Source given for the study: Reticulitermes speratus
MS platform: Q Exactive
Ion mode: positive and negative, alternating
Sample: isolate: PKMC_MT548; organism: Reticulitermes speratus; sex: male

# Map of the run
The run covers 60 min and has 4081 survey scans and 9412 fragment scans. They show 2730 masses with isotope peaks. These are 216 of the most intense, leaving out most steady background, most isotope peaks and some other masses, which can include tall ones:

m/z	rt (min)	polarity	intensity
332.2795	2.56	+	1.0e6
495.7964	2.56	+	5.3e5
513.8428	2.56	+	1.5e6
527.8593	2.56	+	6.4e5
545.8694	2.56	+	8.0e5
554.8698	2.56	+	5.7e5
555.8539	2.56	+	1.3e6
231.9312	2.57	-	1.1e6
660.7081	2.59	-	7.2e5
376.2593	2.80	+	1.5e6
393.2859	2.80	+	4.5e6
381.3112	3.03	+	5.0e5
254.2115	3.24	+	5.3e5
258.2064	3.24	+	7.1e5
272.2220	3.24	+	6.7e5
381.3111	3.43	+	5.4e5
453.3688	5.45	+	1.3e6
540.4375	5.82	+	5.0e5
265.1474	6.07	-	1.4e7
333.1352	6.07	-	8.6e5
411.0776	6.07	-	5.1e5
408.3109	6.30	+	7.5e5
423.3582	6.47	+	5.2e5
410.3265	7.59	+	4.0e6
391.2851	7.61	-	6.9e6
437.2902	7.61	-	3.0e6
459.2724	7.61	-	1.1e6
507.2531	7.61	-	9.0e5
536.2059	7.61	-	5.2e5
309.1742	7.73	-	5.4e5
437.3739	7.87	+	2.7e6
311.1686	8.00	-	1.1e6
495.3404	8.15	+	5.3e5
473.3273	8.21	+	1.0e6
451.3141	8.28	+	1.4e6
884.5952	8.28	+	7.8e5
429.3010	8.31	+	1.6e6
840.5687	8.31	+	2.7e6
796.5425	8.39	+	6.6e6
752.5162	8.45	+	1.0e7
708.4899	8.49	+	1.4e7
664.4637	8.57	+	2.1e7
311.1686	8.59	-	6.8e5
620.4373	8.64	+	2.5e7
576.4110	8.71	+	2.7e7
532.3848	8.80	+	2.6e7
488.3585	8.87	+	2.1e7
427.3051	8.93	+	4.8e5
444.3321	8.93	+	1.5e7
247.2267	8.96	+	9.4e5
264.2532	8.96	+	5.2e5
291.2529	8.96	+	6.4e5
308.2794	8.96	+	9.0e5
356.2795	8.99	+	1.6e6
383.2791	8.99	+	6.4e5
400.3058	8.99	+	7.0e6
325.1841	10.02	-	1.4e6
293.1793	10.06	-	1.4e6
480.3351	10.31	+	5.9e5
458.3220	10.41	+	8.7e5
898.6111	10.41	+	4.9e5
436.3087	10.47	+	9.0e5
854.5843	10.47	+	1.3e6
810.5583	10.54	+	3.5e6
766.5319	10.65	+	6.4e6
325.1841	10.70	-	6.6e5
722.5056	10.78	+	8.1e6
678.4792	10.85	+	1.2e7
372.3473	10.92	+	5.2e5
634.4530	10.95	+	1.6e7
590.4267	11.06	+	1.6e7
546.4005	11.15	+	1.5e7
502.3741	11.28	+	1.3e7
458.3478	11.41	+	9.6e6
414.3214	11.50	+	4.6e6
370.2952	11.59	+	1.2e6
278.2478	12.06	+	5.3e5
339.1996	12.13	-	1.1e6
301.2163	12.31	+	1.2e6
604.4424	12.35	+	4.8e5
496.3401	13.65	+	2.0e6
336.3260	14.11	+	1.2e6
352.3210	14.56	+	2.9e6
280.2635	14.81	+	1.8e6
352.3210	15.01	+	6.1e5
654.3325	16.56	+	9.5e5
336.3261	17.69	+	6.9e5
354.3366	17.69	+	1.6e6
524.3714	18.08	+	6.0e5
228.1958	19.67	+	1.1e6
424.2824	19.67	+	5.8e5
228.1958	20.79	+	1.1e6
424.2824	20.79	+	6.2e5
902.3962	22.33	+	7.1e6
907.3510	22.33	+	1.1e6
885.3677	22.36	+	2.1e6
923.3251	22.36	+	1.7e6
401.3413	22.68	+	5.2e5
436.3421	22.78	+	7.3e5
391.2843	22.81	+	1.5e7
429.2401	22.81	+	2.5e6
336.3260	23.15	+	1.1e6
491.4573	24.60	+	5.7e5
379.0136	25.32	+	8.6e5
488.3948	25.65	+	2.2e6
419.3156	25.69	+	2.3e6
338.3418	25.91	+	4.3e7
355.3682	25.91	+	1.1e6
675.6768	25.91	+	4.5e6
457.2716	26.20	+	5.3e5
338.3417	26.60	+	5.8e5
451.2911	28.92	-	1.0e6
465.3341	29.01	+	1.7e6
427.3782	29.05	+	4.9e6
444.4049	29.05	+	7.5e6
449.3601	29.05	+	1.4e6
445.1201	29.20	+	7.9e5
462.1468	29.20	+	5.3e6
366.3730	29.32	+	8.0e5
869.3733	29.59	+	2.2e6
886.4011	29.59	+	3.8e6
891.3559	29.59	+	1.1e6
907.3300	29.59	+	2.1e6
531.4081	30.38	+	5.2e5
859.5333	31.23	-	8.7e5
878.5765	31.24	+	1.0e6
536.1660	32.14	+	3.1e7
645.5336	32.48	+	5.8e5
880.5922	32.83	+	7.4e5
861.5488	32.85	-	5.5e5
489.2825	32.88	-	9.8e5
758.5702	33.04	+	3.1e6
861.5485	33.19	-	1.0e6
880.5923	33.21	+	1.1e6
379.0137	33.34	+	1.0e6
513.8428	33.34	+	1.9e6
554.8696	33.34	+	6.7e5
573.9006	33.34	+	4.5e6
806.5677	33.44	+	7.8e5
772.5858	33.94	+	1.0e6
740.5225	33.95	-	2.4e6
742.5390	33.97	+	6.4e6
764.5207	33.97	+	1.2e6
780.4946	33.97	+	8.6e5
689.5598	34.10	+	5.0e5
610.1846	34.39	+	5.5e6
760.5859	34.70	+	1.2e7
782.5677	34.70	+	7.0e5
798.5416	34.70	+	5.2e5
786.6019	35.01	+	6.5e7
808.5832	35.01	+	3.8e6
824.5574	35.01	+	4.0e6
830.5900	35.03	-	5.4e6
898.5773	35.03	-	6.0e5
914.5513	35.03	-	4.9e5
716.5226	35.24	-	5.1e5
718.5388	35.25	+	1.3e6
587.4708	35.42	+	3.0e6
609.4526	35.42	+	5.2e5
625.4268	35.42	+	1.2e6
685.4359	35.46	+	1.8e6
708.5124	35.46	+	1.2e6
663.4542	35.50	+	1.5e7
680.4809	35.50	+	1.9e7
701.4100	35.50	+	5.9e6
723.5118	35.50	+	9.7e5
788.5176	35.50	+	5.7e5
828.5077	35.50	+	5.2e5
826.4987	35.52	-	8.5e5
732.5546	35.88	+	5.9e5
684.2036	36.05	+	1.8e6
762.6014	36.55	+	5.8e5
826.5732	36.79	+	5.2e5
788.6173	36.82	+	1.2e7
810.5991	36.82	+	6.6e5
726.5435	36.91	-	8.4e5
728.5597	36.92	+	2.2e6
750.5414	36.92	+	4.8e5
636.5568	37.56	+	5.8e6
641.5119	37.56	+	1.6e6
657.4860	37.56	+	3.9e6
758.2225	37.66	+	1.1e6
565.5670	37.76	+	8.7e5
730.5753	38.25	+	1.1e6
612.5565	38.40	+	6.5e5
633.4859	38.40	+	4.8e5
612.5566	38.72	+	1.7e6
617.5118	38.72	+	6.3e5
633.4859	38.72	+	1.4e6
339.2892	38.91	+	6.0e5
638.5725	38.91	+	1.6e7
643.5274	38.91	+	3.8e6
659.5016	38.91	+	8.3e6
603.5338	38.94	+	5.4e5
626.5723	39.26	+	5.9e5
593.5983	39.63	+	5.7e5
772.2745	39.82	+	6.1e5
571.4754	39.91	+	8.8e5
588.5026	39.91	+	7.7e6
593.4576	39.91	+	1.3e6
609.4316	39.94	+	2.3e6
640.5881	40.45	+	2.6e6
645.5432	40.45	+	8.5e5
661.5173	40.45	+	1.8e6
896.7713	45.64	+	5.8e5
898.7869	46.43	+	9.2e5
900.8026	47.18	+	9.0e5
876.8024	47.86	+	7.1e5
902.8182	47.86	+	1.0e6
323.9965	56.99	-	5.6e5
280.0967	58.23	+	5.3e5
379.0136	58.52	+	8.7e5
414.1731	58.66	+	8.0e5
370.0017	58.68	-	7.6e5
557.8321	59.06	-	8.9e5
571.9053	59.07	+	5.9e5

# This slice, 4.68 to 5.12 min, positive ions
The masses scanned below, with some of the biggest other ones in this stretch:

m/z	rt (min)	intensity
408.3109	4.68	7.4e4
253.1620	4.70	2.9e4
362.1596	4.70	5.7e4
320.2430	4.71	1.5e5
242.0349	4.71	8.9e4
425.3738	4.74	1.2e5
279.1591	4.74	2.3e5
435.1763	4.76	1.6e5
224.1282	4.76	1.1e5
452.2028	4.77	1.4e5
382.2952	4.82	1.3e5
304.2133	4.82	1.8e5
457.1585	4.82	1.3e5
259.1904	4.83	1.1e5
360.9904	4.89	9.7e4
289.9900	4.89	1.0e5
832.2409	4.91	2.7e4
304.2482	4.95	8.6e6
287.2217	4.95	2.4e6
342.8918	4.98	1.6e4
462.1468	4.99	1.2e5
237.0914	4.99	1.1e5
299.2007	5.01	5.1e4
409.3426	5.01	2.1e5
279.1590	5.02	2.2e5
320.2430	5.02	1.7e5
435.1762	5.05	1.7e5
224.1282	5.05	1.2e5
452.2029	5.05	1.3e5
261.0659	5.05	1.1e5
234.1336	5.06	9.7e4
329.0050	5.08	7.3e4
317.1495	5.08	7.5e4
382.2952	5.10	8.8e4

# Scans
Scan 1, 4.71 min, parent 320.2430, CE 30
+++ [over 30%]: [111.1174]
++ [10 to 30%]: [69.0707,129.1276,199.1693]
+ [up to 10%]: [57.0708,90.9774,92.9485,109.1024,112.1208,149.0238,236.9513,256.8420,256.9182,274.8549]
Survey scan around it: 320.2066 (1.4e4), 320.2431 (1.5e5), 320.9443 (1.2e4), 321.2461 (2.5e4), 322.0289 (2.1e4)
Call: Ion C16H34NO5+, likely [M+NH4]+ of C16H30O5; structure open. Estimated probability 0.96.
Peak assignments: 69.0707: C5H9+; 109.1024: C8H13+; 111.1174: C8H15+; 129.1276: C8H17O+; 199.1693: C12H23O2+

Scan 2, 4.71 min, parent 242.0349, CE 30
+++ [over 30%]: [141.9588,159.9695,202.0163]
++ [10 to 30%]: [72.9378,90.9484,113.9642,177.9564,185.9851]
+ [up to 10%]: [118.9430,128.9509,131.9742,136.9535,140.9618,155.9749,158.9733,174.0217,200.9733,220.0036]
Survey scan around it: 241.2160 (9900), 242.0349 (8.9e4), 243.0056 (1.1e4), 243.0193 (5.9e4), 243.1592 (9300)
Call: Reads as inorganic or metal-containing ion. Estimated probability 0.80.

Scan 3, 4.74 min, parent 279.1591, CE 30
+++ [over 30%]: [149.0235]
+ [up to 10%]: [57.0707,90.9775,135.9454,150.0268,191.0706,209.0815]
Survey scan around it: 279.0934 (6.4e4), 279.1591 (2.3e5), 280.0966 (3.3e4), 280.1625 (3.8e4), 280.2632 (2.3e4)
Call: Ion C16H23O4+, likely [M+H]+ of C16H22O4; structure open. Estimated probability 0.93. Likely class: Benzene and substituted derivatives.
Chance of each structure for C16H22O4 [M+H]+: 2-O-pentan-2-yl 1-O-propyl benzene-1,2-dicarboxylate, CCCOC(=O)c1ccccc1C(=O)OC(C)CCC (5%); Dibutyl phthalate, CCCCOC(=O)c1ccccc1C(=O)OCCCC (4%); Diisobutyl phthalate, CC(C)COC(=O)c1ccccc1C(=O)OCC(C)C (3%); something else (88%)
Peak assignments: 57.0707: C4H9+; 149.0235: C8H5O3+; 191.0706: C11H11O3+ (loss of C5H12O); 209.0815: C11H13O4+ (loss of C5H10)

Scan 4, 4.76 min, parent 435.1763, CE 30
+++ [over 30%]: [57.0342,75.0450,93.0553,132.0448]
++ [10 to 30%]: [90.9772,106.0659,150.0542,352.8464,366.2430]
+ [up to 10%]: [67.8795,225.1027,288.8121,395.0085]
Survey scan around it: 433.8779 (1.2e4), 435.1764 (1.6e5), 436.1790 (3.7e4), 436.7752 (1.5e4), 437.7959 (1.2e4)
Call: Tentative composition C21H27N2O8+. Estimated probability 0.63.
Chance of each structure for C21H26N2O8 [M+H]+: O=C(Nc1ccc(Cc2ccc(NC(=O)OCC(O)CO)cc2)cc1)OCC(O)CO (in silico) (18%); something else (82%)
Peak assignments: 57.0342: C3H5O+; 75.0450: C3H7O2+; 93.0553: C3H9O3+; 106.0659: C7H8N+; 132.0448: C8H6NO+; 225.1027: C14H13N2O+

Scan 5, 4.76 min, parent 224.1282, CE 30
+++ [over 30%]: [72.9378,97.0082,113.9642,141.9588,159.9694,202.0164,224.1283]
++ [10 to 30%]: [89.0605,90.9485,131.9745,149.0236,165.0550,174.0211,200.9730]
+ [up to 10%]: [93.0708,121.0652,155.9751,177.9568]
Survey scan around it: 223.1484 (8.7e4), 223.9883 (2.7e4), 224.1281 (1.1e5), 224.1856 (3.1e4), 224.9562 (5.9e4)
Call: Tentative composition C12H18NO3+. This spectrum alone may not be enough to confirm it. Much of the strong signal is not assigned to this ion.

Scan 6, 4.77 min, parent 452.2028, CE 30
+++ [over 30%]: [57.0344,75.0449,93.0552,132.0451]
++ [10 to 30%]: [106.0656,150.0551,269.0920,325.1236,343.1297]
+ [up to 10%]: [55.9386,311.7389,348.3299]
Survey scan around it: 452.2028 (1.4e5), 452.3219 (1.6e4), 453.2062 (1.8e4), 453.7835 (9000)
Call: Ion C21H30N3O8+, likely [M+NH4]+ of C21H26N2O8; structure open. Estimated probability 0.94. Likely class: Benzene and substituted derivatives.
Chance of each structure for C21H26N2O8 [M+NH4]+: O=C(Nc1ccc(Cc2ccc(NC(=O)OCC(O)CO)cc2)cc1)OCC(O)CO (in silico) (21%); O=C(Nc1ccc(Cc2ccc(NC(=O)OC(CO)CO)cc2)cc1)OC(CO)CO (6%); something else (73%)
Peak assignments: 57.0344: C3H5O+; 75.0449: C3H7O2+; 93.0552: C3H9O3+; 106.0656: C7H8N+; 132.0451: C8H6NO+; 150.0551: C8H8NO2+; 343.1297: C18H19N2O5+

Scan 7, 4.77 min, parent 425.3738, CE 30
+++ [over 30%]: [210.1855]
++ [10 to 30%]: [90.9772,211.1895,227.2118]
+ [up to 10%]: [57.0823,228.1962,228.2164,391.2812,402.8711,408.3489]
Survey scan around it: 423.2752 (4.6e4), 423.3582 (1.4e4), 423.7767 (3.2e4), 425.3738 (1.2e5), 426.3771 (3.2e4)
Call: Tentative composition C25H49N2O3+. Estimated probability 0.78.
Peak assignments: 210.1855: C13H24NO+; 227.2118: C13H27N2O+; 228.1962: C13H26NO2+; 408.3489: C25H46NO3+ (loss of NH3)

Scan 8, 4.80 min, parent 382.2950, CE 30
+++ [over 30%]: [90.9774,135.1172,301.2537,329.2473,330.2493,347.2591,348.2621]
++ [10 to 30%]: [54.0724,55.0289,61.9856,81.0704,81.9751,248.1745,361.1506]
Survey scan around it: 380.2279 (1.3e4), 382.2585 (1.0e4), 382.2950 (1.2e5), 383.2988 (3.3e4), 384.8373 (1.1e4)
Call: Ion formula C22H40NO4+; adduct and structure open.

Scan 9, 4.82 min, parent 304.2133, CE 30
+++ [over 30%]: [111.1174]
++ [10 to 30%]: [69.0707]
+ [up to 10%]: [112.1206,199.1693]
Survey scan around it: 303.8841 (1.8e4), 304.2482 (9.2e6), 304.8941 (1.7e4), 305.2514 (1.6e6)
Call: Unassigned. The spectrum may be mixed.

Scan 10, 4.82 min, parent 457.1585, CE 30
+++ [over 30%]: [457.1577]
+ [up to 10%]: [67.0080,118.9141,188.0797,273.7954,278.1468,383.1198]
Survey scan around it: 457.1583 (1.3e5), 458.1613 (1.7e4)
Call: Tentative composition C21H26N2NaO8+. This ion alone may not settle the call.

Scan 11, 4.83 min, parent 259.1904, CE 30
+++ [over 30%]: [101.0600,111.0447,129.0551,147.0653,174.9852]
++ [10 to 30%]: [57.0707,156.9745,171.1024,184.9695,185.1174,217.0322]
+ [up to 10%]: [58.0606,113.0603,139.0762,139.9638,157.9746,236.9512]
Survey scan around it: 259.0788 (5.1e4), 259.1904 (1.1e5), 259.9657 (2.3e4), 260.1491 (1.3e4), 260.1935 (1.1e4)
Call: Tentatively dibutyladipate, CCCCOC(=O)CCCCC(=O)OCCCC (C14H26O4, [M+H]+). Estimated probability 0.54.
Chance of each structure for C14H26O4 [M+H]+: dibutyladipate, CCCCOC(=O)CCCCC(=O)OCCCC (54%); Diisobutyl adipate, CC(C)COC(=O)CCCCC(=O)OCC(C)C (19%); something else (27%)
Peak assignments: 57.0707: C4H9+; 101.0600: C5H9O2+; 111.0447: C6H7O2+; 113.0603: C6H9O2+; 129.0551: C6H9O3+; 139.0762: C8H11O2+; 147.0653: C6H11O4+; 171.1024: C9H15O3+ (loss of C5H12O); 185.1174: C10H17O3+ (loss of C4H10O)

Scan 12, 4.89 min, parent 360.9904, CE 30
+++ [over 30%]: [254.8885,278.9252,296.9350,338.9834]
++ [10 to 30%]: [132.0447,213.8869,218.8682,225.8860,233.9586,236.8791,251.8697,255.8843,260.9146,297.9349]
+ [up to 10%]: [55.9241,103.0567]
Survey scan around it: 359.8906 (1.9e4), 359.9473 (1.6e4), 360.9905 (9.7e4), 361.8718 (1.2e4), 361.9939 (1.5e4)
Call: Reads as inorganic or metal-containing ion. Estimated probability 0.80.

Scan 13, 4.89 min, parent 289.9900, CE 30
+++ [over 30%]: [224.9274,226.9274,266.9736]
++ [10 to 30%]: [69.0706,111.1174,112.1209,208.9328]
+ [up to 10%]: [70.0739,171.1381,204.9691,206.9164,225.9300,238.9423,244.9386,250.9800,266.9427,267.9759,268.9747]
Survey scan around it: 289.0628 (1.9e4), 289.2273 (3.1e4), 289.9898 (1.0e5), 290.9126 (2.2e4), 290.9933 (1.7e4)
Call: Reads as inorganic or metal-containing ion. Estimated probability 0.80.

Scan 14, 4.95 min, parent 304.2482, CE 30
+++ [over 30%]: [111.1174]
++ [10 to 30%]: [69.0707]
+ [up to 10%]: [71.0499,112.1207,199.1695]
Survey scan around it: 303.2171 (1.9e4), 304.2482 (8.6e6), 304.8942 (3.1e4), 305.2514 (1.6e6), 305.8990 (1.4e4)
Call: Likely 2,2,4-Trimethyl-1,3-pentadienol diisobutyrate, CC(C)C(=O)OCC(C)(C)C(OC(=O)C(C)C)C(C)C (C16H30O4, [M+NH4]+). Estimated probability 0.87. Likely class: Carboxylic acids and derivatives.
Chance of each structure for C16H30O4 [M+NH4]+: 2,2,4-Trimethyl-1,3-pentadienol diisobutyrate, CC(C)C(=O)OCC(C)(C)C(OC(=O)C(C)C)C(C)C (87%); (3-butanoyloxy-2,2,4-trimethylpentyl) butanoate, CCCC(=O)OCC(C)(C)C(OC(=O)CCC)C(C)C (4%); something else (9%)
Peak assignments: 69.0707: C5H9+; 111.1174: C8H15+; 199.1695: C12H23O2+

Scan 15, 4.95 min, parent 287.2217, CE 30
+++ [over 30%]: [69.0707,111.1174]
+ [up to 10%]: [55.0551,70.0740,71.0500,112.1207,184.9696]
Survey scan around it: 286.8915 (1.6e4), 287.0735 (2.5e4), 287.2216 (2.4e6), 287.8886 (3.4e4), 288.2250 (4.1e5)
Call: Neutral formula C16H30O4 ([M+H]+); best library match 2,2,4-Trimethyl-1,3-pentadienol diisobutyrate, SMILES CC(C)C(=O)OCC(C)(C)C(OC(=O)C(C)C)C(C)C. Isomers are not excluded.
Peak assignments: 55.0551: C4H7+; 69.0707: C5H9+; 71.0500: C4H7O+ from *C(=O)C(C)C; 111.1174: C8H15+

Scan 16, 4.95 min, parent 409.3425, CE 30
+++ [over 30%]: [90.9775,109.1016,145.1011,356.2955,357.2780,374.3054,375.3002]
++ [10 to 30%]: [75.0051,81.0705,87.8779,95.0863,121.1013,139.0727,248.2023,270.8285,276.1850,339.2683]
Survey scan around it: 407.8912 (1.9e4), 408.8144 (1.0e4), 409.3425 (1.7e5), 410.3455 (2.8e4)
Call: Tentative composition C24H45N2O3+. Estimated probability 0.74.
Chance of each structure for C24H41NO3 [M+NH4]+: CC(CCC(N)=O)C1CCC2C3C(O)CC4CC(O)CCC4(C)C3CCC12C (13%); something else (87%)
Peak assignments: 81.0705: C6H9+; 95.0863: C7H11+; 109.1016: C8H13+; 121.1013: C9H13+; 145.1011: C11H13+; 248.2023: C16H26NO+; 356.2955: C24H38NO+ (loss of 2 H2O + NH3); 374.3054: C24H40NO2+ (loss of H2O + NH3)

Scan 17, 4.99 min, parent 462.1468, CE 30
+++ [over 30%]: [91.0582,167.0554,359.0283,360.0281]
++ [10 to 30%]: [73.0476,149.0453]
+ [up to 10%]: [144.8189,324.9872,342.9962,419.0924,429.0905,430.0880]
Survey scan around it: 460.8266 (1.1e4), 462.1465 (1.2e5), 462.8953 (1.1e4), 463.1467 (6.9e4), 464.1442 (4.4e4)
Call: Reads as siloxane background ion. Estimated probability 0.95.

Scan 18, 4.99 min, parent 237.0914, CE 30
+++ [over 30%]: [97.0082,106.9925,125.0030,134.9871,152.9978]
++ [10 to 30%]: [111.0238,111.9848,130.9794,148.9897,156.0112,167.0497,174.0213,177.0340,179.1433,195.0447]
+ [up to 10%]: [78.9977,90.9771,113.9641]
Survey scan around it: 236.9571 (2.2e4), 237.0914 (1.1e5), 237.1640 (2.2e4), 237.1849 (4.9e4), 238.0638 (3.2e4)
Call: Unassigned. The spectrum may be mixed.

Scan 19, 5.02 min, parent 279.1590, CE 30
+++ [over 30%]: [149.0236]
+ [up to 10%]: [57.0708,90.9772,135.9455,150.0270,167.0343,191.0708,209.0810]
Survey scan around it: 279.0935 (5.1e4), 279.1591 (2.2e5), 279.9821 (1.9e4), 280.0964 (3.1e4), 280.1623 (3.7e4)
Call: Ion C16H23O4+, likely [M+H]+ of C16H22O4; structure open. Estimated probability 0.98. Likely class: Benzene and substituted derivatives.
Peak assignments: 57.0708: C4H9+; 149.0236: C8H5O3+; 209.0810: C11H13O4+ (loss of C5H10)

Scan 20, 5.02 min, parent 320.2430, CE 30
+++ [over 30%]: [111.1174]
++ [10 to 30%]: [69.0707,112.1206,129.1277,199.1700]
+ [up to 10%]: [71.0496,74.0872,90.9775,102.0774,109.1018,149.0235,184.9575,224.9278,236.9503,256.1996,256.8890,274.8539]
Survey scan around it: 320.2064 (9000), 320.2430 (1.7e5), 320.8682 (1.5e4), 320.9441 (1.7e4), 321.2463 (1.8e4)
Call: Ion C16H34NO5+, likely [M+NH4]+ of C16H30O5; structure open. Estimated probability 0.95.
Peak assignments: 69.0707: C5H9+; 111.1174: C8H15+; 129.1277: C8H17O+; 199.1700: C12H23O2+

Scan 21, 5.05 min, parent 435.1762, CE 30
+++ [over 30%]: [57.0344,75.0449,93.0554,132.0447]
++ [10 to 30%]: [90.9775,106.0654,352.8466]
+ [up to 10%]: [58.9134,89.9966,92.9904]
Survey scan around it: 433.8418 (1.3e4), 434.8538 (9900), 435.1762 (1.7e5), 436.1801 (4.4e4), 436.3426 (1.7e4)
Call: Tentative composition C21H27N2O8+. Estimated probability 0.63.
Chance of each structure for C21H26N2O8 [M+H]+: O=C(Nc1ccc(Cc2ccc(NC(=O)OCC(O)CO)cc2)cc1)OCC(O)CO (in silico) (18%); something else (82%)
Peak assignments: 57.0344: C3H5O+; 75.0449: C3H7O2+; 93.0554: C3H9O3+; 106.0654: C7H8N+; 132.0447: C8H6NO+

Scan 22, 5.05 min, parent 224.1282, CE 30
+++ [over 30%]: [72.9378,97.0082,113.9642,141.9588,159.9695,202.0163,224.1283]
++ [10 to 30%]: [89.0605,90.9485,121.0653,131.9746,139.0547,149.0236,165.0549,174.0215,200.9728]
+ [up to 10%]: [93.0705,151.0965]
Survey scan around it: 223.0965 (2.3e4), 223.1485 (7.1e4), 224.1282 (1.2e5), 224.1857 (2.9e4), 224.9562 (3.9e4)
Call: Tentative composition C12H18NO3+. This spectrum alone may not be enough to confirm it. Much of the strong signal is not assigned to this ion.

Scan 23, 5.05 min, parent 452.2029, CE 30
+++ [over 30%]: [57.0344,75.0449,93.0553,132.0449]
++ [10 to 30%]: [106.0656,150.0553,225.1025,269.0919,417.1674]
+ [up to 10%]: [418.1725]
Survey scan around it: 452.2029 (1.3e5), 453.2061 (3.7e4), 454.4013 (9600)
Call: Ion C21H30N3O8+, likely [M+NH4]+ of C21H26N2O8; structure open. Estimated probability 0.95.
Chance of each structure for C21H26N2O8 [M+NH4]+: O=C(Nc1ccc(Cc2ccc(NC(=O)OCC(O)CO)cc2)cc1)OCC(O)CO (in silico) (21%); O=C(Nc1ccc(Cc2ccc(NC(=O)OC(CO)CO)cc2)cc1)OC(CO)CO (6%); something else (73%)
Peak assignments: 57.0344: C3H5O+; 75.0449: C3H7O2+; 93.0553: C3H9O3+; 106.0656: C7H8N+; 132.0449: C8H6NO+; 150.0553: C8H8NO2+; 225.1025: C14H13N2O+; 417.1674: C21H25N2O7+ (loss of H2O + NH3)

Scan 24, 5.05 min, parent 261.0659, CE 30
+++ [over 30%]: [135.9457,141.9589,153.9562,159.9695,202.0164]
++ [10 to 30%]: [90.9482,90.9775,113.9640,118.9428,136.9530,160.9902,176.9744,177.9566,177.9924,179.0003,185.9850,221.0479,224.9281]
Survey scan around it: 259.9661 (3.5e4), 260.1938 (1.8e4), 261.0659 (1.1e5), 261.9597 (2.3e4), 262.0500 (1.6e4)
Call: Probably not a sample metabolite as such: iron adduct ion, FeC9H19NO4+. Estimated probability 0.83.

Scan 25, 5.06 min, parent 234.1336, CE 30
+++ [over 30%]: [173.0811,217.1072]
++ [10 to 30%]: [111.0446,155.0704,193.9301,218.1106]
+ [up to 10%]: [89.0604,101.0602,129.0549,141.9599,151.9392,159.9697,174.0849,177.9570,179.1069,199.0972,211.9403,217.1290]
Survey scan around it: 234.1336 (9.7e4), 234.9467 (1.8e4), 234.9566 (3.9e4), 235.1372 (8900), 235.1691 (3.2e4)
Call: Ion formula C10H20NO5+; adduct and structure open. Estimated probability 1.00.
Peak assignments: 89.0604: C4H9O2+; 101.0602: C5H9O2+; 111.0446: C6H7O2+; 129.0549: C6H9O3+; 155.0704: C8H11O3+; 173.0811: C8H13O4+ (loss of C2H7NO); 199.0972: C10H15O4+ (loss of H2O + NH3); 217.1072: C10H17O5+ (loss of NH3)

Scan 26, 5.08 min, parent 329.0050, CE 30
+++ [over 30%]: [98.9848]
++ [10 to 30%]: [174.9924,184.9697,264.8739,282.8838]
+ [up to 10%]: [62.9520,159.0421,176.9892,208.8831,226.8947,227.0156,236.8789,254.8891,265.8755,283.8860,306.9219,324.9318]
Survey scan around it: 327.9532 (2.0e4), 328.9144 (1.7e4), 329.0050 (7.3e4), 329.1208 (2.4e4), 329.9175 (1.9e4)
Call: Reads as inorganic or metal-containing ion. Estimated probability 0.80.

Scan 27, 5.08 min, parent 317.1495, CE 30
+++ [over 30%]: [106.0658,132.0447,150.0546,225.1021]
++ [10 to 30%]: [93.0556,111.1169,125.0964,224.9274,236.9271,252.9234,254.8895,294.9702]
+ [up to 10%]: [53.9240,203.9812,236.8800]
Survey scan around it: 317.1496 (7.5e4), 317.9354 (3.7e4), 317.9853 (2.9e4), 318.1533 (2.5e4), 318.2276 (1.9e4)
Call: No annotation.

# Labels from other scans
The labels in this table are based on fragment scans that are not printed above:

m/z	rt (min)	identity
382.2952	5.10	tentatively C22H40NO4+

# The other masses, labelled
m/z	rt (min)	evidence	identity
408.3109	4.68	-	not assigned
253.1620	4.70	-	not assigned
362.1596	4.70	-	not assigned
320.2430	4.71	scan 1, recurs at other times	probably C16H30O5 [M+NH4]+ (perhaps background, or a peak's tail)
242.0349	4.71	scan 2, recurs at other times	probably an inorganic or metal-containing ion (perhaps background, or a peak's tail)
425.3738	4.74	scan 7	tentatively C25H49N2O3+
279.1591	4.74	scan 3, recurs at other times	probably C16H22O4 [M+H]+ (perhaps background, or a peak's tail)
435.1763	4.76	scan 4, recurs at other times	tentatively C21H27N2O8+ (perhaps background, or a peak's tail)
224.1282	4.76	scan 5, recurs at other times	tentatively C12H18NO3+ (the spectrum may be mixed) (perhaps background, or a peak's tail)
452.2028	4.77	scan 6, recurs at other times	probably C21H26N2O8 [M+NH4]+ (perhaps background, or a peak's tail)
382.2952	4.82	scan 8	probably C22H40NO4+
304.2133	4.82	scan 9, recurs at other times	not assigned (perhaps background, or a peak's tail)
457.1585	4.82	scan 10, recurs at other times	tentatively C21H26N2NaO8+ (perhaps background, or a peak's tail)
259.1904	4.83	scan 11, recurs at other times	tentatively dibutyladipate, C14H26O4 [M+H]+, usually a lab contaminant (perhaps background, or a peak's tail)
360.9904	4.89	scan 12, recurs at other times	probably an inorganic or metal-containing ion (perhaps background, or a peak's tail)
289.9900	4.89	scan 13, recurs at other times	probably an inorganic or metal-containing ion (perhaps background, or a peak's tail)
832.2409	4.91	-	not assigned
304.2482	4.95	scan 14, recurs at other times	likely 2,2,4-Trimethyl-1,3-pentadienol diisobutyrate, C16H30O4 [M+NH4]+, usually a lab contaminant (perhaps background, or a peak's tail)
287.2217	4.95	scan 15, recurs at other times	putatively 2,2,4-Trimethyl-1,3-pentadienol diisobutyrate, C16H30O4 [M+H]+, usually a lab contaminant (perhaps background, or a peak's tail)
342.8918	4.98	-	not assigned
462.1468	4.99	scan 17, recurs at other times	probably a siloxane background ion (perhaps background, or a peak's tail)
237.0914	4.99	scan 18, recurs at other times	not assigned (perhaps background, or a peak's tail)
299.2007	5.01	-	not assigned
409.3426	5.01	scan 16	tentatively C24H45N2O3+
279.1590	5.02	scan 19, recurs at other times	probably C16H22O4 [M+H]+ (perhaps background, or a peak's tail)
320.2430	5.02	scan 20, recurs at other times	probably C16H30O5 [M+NH4]+ (perhaps background, or a peak's tail)
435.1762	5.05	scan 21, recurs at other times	tentatively C21H27N2O8+ (perhaps background, or a peak's tail)
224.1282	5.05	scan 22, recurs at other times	tentatively C12H18NO3+ (the spectrum may be mixed) (perhaps background, or a peak's tail)
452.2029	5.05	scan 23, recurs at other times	probably C21H26N2O8 [M+NH4]+ (perhaps background, or a peak's tail)
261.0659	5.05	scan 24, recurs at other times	probably an iron adduct ion (perhaps background, or a peak's tail)
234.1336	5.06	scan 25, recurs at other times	C10H20NO5+ (perhaps background, or a peak's tail)
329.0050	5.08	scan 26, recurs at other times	probably an inorganic or metal-containing ion (perhaps background, or a peak's tail)
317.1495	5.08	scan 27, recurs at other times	not assigned (perhaps background, or a peak's tail)